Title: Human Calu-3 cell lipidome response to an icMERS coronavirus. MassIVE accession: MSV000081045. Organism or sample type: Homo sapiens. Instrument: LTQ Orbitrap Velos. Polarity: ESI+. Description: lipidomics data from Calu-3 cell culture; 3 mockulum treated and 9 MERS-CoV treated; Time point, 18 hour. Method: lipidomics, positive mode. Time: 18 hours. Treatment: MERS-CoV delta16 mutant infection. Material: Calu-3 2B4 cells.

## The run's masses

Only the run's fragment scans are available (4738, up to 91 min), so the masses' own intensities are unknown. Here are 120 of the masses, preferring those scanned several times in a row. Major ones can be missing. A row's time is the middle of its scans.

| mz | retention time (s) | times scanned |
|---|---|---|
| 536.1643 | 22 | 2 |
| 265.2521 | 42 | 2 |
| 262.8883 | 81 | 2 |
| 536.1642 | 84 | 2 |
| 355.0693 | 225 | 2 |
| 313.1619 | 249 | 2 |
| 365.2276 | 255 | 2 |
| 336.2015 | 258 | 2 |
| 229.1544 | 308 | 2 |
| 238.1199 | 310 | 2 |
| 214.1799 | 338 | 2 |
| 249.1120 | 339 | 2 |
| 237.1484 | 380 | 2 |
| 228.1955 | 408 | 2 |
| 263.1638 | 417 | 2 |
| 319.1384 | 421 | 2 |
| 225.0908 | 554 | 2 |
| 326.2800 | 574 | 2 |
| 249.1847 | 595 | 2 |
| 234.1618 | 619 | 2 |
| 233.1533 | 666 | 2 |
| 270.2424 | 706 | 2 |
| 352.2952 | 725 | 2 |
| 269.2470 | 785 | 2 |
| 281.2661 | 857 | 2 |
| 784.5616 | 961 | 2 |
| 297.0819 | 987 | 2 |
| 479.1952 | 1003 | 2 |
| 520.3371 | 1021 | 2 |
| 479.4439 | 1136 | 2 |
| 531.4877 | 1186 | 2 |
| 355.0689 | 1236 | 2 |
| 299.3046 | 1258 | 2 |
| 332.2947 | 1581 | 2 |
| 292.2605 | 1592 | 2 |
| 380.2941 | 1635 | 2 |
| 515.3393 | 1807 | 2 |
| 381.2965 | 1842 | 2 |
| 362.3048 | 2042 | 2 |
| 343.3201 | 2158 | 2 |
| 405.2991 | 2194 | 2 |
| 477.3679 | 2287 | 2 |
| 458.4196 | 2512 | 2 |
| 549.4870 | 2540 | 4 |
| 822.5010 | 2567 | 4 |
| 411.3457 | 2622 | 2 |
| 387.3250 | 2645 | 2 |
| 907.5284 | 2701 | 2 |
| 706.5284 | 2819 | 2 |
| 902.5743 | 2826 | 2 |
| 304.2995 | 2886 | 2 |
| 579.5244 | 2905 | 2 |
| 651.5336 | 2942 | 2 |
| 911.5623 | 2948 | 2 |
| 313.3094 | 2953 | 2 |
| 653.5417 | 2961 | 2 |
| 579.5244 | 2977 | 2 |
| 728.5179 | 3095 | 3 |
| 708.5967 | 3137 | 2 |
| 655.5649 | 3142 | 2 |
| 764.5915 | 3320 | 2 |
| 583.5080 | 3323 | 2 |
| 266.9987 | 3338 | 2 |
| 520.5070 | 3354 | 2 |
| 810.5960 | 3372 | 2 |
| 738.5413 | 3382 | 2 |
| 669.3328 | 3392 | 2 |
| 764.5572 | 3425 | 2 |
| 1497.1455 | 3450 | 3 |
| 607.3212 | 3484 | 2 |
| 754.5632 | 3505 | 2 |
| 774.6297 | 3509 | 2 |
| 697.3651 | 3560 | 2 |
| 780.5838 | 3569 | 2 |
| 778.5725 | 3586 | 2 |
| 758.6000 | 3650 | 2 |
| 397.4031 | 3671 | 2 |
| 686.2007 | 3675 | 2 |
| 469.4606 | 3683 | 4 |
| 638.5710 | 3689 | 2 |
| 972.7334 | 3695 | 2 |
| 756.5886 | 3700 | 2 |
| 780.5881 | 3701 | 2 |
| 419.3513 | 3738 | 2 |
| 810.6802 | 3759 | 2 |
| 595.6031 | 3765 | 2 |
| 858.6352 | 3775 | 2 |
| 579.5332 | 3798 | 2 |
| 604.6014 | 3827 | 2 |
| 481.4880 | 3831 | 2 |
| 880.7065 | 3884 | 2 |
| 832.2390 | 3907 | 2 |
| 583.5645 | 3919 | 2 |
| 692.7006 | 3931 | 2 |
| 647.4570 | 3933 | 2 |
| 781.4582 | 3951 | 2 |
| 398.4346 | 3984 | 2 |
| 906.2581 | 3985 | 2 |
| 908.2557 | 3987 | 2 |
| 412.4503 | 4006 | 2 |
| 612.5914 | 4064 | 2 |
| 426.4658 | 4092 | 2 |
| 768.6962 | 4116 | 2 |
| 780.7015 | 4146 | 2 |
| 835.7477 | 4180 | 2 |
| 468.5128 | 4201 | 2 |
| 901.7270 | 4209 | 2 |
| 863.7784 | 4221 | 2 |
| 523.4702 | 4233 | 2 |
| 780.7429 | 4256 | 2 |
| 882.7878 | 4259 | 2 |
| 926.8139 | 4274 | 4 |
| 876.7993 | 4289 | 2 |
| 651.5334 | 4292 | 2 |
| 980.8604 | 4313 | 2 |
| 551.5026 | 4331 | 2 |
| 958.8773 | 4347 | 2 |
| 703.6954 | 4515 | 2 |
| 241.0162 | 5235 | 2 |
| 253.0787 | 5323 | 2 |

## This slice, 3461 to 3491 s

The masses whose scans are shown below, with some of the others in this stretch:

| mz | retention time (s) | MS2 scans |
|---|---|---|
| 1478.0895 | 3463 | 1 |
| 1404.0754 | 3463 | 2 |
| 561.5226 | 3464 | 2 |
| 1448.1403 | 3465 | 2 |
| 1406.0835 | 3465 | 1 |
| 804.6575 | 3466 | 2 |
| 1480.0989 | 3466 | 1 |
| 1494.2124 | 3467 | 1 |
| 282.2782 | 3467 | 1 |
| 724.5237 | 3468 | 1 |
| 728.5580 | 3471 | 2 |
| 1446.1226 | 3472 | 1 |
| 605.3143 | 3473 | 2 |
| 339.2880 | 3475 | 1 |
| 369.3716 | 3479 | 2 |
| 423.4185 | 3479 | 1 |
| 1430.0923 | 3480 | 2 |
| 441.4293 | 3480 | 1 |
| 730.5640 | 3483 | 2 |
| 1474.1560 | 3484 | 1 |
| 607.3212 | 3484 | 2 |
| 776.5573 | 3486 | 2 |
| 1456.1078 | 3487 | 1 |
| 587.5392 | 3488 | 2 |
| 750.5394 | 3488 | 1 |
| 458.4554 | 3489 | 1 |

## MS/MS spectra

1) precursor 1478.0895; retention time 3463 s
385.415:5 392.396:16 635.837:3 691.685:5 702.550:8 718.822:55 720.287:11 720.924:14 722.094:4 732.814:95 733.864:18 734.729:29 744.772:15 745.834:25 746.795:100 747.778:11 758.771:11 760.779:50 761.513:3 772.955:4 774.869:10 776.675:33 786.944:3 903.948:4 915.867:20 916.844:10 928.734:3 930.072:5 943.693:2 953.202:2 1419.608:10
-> Ion formula probably C82H156N2NaO14P2+. Another ion of the same compound would help confirm this. Much of the strong signal is not assigned to this ion.

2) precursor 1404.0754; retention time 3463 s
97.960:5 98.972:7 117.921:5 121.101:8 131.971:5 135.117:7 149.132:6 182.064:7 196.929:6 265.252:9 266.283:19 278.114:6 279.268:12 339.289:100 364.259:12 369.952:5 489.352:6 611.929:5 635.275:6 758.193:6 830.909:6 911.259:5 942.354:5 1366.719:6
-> Likely the lipid PE O-34:2 (C39H76NO7P, [2M+H]+). Another ion of the same compound would help confirm this. Estimated probability 0.89.
Annotated peaks:
- 364.259 C18H39NO4P+
- 339.289 C21H39O3+
- 279.268 C19H35O+
- 278.114 C11H21NO5P+
- 265.252 C18H33O+
- 149.132 C11H17+
- 135.117 C10H15+
- 121.101 C9H13+

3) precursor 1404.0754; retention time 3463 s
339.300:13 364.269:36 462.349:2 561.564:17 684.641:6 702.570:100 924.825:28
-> The ion is C78H153N2O14P2+. Another ion of the same compound would help confirm this. Much of the strong signal is not assigned to this ion.

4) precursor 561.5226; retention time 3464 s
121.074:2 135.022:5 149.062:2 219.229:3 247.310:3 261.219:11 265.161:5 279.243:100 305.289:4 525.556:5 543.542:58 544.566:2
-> Ion formula probably C37H69O3+. This scan alone may not settle the call. Much of the strong signal is not assigned to this ion.

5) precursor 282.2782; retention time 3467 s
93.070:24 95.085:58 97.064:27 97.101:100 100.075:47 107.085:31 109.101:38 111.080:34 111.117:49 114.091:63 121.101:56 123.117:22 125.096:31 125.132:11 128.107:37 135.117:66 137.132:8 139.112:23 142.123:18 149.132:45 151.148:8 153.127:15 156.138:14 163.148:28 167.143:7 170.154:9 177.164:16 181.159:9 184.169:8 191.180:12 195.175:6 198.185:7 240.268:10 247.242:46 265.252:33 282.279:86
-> A weak lead: FA 18:1 amide, C18H35NO, [M+H]+. Estimated probability 0.62.
Annotated peaks:
- 282.279 C18H36NO+ precursor
- 265.252 C18H33O+
- 247.242 C18H31+
- 240.268 C16H34N+
- 198.185 C12H24NO+
- 195.175 C13H23O+
- 184.169 C11H22NO+
- 181.159 C12H21O+
- 170.154 C10H20NO+
- 167.143 C11H19O+
- 156.138 C9H18NO+
- 153.127 C10H17O+
- 151.148 C11H19+
- 149.132 C11H17+
- 142.123 C8H16NO+
- 139.112 C9H15O+
- 137.132 C10H17+
- 135.117 C10H15+
- 128.107 C7H14NO+
- 125.132 C9H17+
- 125.096 C8H13O+
- 123.117 C9H15+
- 121.101 C9H13+
- 114.091 C6H12NO+
- 111.117 C8H15+
- 111.080 C7H11O+
- 109.101 C8H13+
- 107.085 C8H11+
- 100.075 C5H10NO+
- 97.101 C7H13+
- 97.064 C6H9O+
- 95.085 C7H11+
- 93.070 C7H9+

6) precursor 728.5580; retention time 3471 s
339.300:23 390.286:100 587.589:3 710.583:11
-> Ion formula probably C41H79NO7P+.

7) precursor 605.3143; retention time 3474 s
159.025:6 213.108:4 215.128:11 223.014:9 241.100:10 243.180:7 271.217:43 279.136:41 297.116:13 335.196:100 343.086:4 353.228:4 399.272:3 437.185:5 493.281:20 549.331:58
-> The ion is C33H51O6P2+. This scan alone may not settle the call.

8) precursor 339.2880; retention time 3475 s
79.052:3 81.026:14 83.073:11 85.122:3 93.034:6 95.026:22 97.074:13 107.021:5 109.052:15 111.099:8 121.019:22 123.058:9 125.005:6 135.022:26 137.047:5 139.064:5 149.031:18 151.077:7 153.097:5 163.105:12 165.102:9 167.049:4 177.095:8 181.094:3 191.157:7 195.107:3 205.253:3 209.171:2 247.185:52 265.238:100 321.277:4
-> Ion formula probably C21H39O3+. This scan alone may not settle the call. Much of the strong signal is not assigned to this ion.

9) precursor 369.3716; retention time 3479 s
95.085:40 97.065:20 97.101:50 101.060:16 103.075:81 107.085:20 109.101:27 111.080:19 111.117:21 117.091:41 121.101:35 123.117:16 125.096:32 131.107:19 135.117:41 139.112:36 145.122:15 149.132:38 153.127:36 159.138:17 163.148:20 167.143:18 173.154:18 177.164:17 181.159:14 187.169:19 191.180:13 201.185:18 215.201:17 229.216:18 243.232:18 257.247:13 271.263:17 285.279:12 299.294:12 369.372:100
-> Ion formula probably C24H49O2+. Estimated probability 0.89. Class: Fatty Acyls.
Annotated peaks:
- 369.372 C24H49O2+ precursor
- 299.294 C19H39O2+
- 285.279 C18H37O2+
- 271.263 C17H35O2+
- 257.247 C16H33O2+
- 243.232 C15H31O2+
- 229.216 C14H29O2+
- 215.201 C13H27O2+
- 201.185 C12H25O2+
- 191.180 C14H23+
- 187.169 C11H23O2+
- 181.159 C12H21O+
- 177.164 C13H21+
- 173.154 C10H21O2+
- 167.143 C11H19O+
- 163.148 C12H19+
- 159.138 C9H19O2+
- 153.127 C10H17O+
- 149.132 C11H17+
- 145.122 C8H17O2+
- 139.112 C9H15O+
- 135.117 C10H15+
- 131.107 C7H15O2+
- 125.096 C8H13O+
- 123.117 C9H15+
- 121.101 C9H13+
- 117.091 C6H13O2+
- 111.117 C8H15+
- 111.080 C7H11O+
- 109.101 C8H13+
- 107.085 C8H11+
- 103.075 C5H11O2+
- 101.060 C5H9O2+
- 97.101 C7H13+
- 97.065 C6H9O+
- 95.085 C7H11+

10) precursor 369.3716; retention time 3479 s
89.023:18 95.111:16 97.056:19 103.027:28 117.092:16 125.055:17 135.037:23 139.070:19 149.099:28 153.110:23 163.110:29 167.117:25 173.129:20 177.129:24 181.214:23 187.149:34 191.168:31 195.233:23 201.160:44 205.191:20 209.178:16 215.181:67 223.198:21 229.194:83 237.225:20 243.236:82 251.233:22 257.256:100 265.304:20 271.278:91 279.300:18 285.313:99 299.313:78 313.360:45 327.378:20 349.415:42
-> Ion formula probably C24H49O2+. This scan alone may not settle the call. Much of the strong signal is not assigned to this ion.

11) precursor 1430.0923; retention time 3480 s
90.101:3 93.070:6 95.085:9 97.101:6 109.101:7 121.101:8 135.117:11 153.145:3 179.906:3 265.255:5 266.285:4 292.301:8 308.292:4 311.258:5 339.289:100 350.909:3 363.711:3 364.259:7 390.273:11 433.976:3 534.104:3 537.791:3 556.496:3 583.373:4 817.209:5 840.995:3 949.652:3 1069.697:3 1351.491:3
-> By mass alone: 135.117 C10H15+, 121.101 C9H13+, 109.101 C8H13+, 97.101 C7H13+, 95.085 C7H11+, 93.070 C7H9+. No formula scored well. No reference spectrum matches.

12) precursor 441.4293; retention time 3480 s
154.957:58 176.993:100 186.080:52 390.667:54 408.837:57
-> Ion formula probably C28H57O3+. Another ion of the same compound would help confirm this.

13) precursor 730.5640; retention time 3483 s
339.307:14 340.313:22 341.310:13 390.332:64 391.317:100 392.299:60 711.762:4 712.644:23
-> Ion formula probably C41H79NO7P+. What was isolated is the M+2 isotope of that ion.

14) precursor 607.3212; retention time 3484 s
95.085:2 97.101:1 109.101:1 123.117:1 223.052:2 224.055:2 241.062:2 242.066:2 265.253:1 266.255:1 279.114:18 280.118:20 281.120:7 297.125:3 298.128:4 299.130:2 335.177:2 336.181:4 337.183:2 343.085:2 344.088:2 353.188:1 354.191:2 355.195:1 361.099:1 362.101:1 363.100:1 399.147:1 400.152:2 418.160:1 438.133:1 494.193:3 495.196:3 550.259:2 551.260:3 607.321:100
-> Ion formula probably C33H51O6P2+. What was isolated is the M+2 isotope of that ion.

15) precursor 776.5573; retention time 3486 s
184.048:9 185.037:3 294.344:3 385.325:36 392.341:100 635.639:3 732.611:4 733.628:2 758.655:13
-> Ion formula probably C45H79NO7P+. This scan alone may not settle the call. Estimated probability 0.76.

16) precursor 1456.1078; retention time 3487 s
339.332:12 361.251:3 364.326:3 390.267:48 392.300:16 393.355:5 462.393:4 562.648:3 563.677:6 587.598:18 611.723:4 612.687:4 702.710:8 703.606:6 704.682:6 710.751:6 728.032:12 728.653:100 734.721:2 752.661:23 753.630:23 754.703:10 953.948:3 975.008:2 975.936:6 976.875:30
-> Ion formula probably C82H157N2O14P2+. Another ion of the same compound would help confirm this. Much of the strong signal is not assigned to this ion.

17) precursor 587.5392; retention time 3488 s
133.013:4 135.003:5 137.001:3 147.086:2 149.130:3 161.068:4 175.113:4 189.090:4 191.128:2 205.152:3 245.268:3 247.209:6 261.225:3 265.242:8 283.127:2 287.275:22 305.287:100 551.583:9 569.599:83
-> Ion formula probably C39H71O3+. This scan alone may not settle the call.

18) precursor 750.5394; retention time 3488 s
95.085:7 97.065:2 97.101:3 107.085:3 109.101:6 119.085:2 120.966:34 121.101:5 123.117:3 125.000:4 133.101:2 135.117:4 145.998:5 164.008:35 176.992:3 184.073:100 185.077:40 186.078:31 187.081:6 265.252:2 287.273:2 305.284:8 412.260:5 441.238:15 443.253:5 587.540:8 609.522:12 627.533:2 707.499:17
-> The ion is C41H78NNaO7P+. This scan alone may not settle the call. Estimated probability 0.92.
Annotated peaks:
- 707.499 C39H73NaO7P+
- 587.540 C39H71O3+
- 443.253 C21H41NaO6P+
- 305.284 C21H37O+
- 164.008 C2H8NNaO4P+
- 145.998 C2H6NNaO3P+
- 121.101 C9H13+
- 109.101 C8H13+
- 95.085 C7H11+

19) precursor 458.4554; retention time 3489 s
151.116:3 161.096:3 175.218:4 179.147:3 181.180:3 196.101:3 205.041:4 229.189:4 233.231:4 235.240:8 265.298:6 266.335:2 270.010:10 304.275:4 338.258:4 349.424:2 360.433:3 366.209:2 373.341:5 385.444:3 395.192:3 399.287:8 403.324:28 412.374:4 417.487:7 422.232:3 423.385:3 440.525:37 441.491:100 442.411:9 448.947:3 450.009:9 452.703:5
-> Ion formula probably C28H60NO3+. This scan alone may not settle the call. Much of the strong signal is not assigned to this ion.

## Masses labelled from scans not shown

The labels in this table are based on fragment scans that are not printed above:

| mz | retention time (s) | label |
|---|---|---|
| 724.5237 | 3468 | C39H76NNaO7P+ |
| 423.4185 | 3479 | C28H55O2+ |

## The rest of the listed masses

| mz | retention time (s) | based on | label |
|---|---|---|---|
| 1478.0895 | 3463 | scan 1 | tentatively C82H156N2NaO14P2+ (the spectrum may be mixed) |
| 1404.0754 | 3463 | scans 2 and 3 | likely PE O-34:2, C39H76NO7P [2M+H]+ |
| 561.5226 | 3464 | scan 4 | tentatively C37H69O3+ (the spectrum may be mixed) |
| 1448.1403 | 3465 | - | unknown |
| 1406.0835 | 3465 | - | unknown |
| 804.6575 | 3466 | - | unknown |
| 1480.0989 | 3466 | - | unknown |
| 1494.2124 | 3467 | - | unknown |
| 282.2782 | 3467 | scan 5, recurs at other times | tentatively FA 18:1 amide, C18H35NO [M+H]+, usually a lab contaminant (perhaps background, or a peak's tail) |
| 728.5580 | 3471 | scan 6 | tentatively C41H79NO7P+ |
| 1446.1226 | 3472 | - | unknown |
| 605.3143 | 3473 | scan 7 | probably C33H51O6P2+ |
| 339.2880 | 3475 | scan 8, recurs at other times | tentatively C21H39O3+ (the spectrum may be mixed) (perhaps background, or a peak's tail) |
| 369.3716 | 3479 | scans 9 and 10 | tentatively C24H49O2+ |
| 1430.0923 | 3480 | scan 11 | unknown |
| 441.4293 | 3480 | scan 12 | tentatively C28H57O3+ |
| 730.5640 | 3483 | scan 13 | perhaps an isotope peak of C41H79NO7P+ |
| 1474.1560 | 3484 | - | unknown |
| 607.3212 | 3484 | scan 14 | perhaps an isotope peak of C33H51O6P2+ |
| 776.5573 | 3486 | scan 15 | tentatively C45H79NO7P+ |
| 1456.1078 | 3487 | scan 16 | tentatively C82H157N2O14P2+ (the spectrum may be mixed) |
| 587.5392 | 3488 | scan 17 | tentatively C39H71O3+ |
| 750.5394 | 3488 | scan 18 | probably C41H78NNaO7P+ |
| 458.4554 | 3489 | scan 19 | tentatively C28H60NO3+ (the spectrum may be mixed) |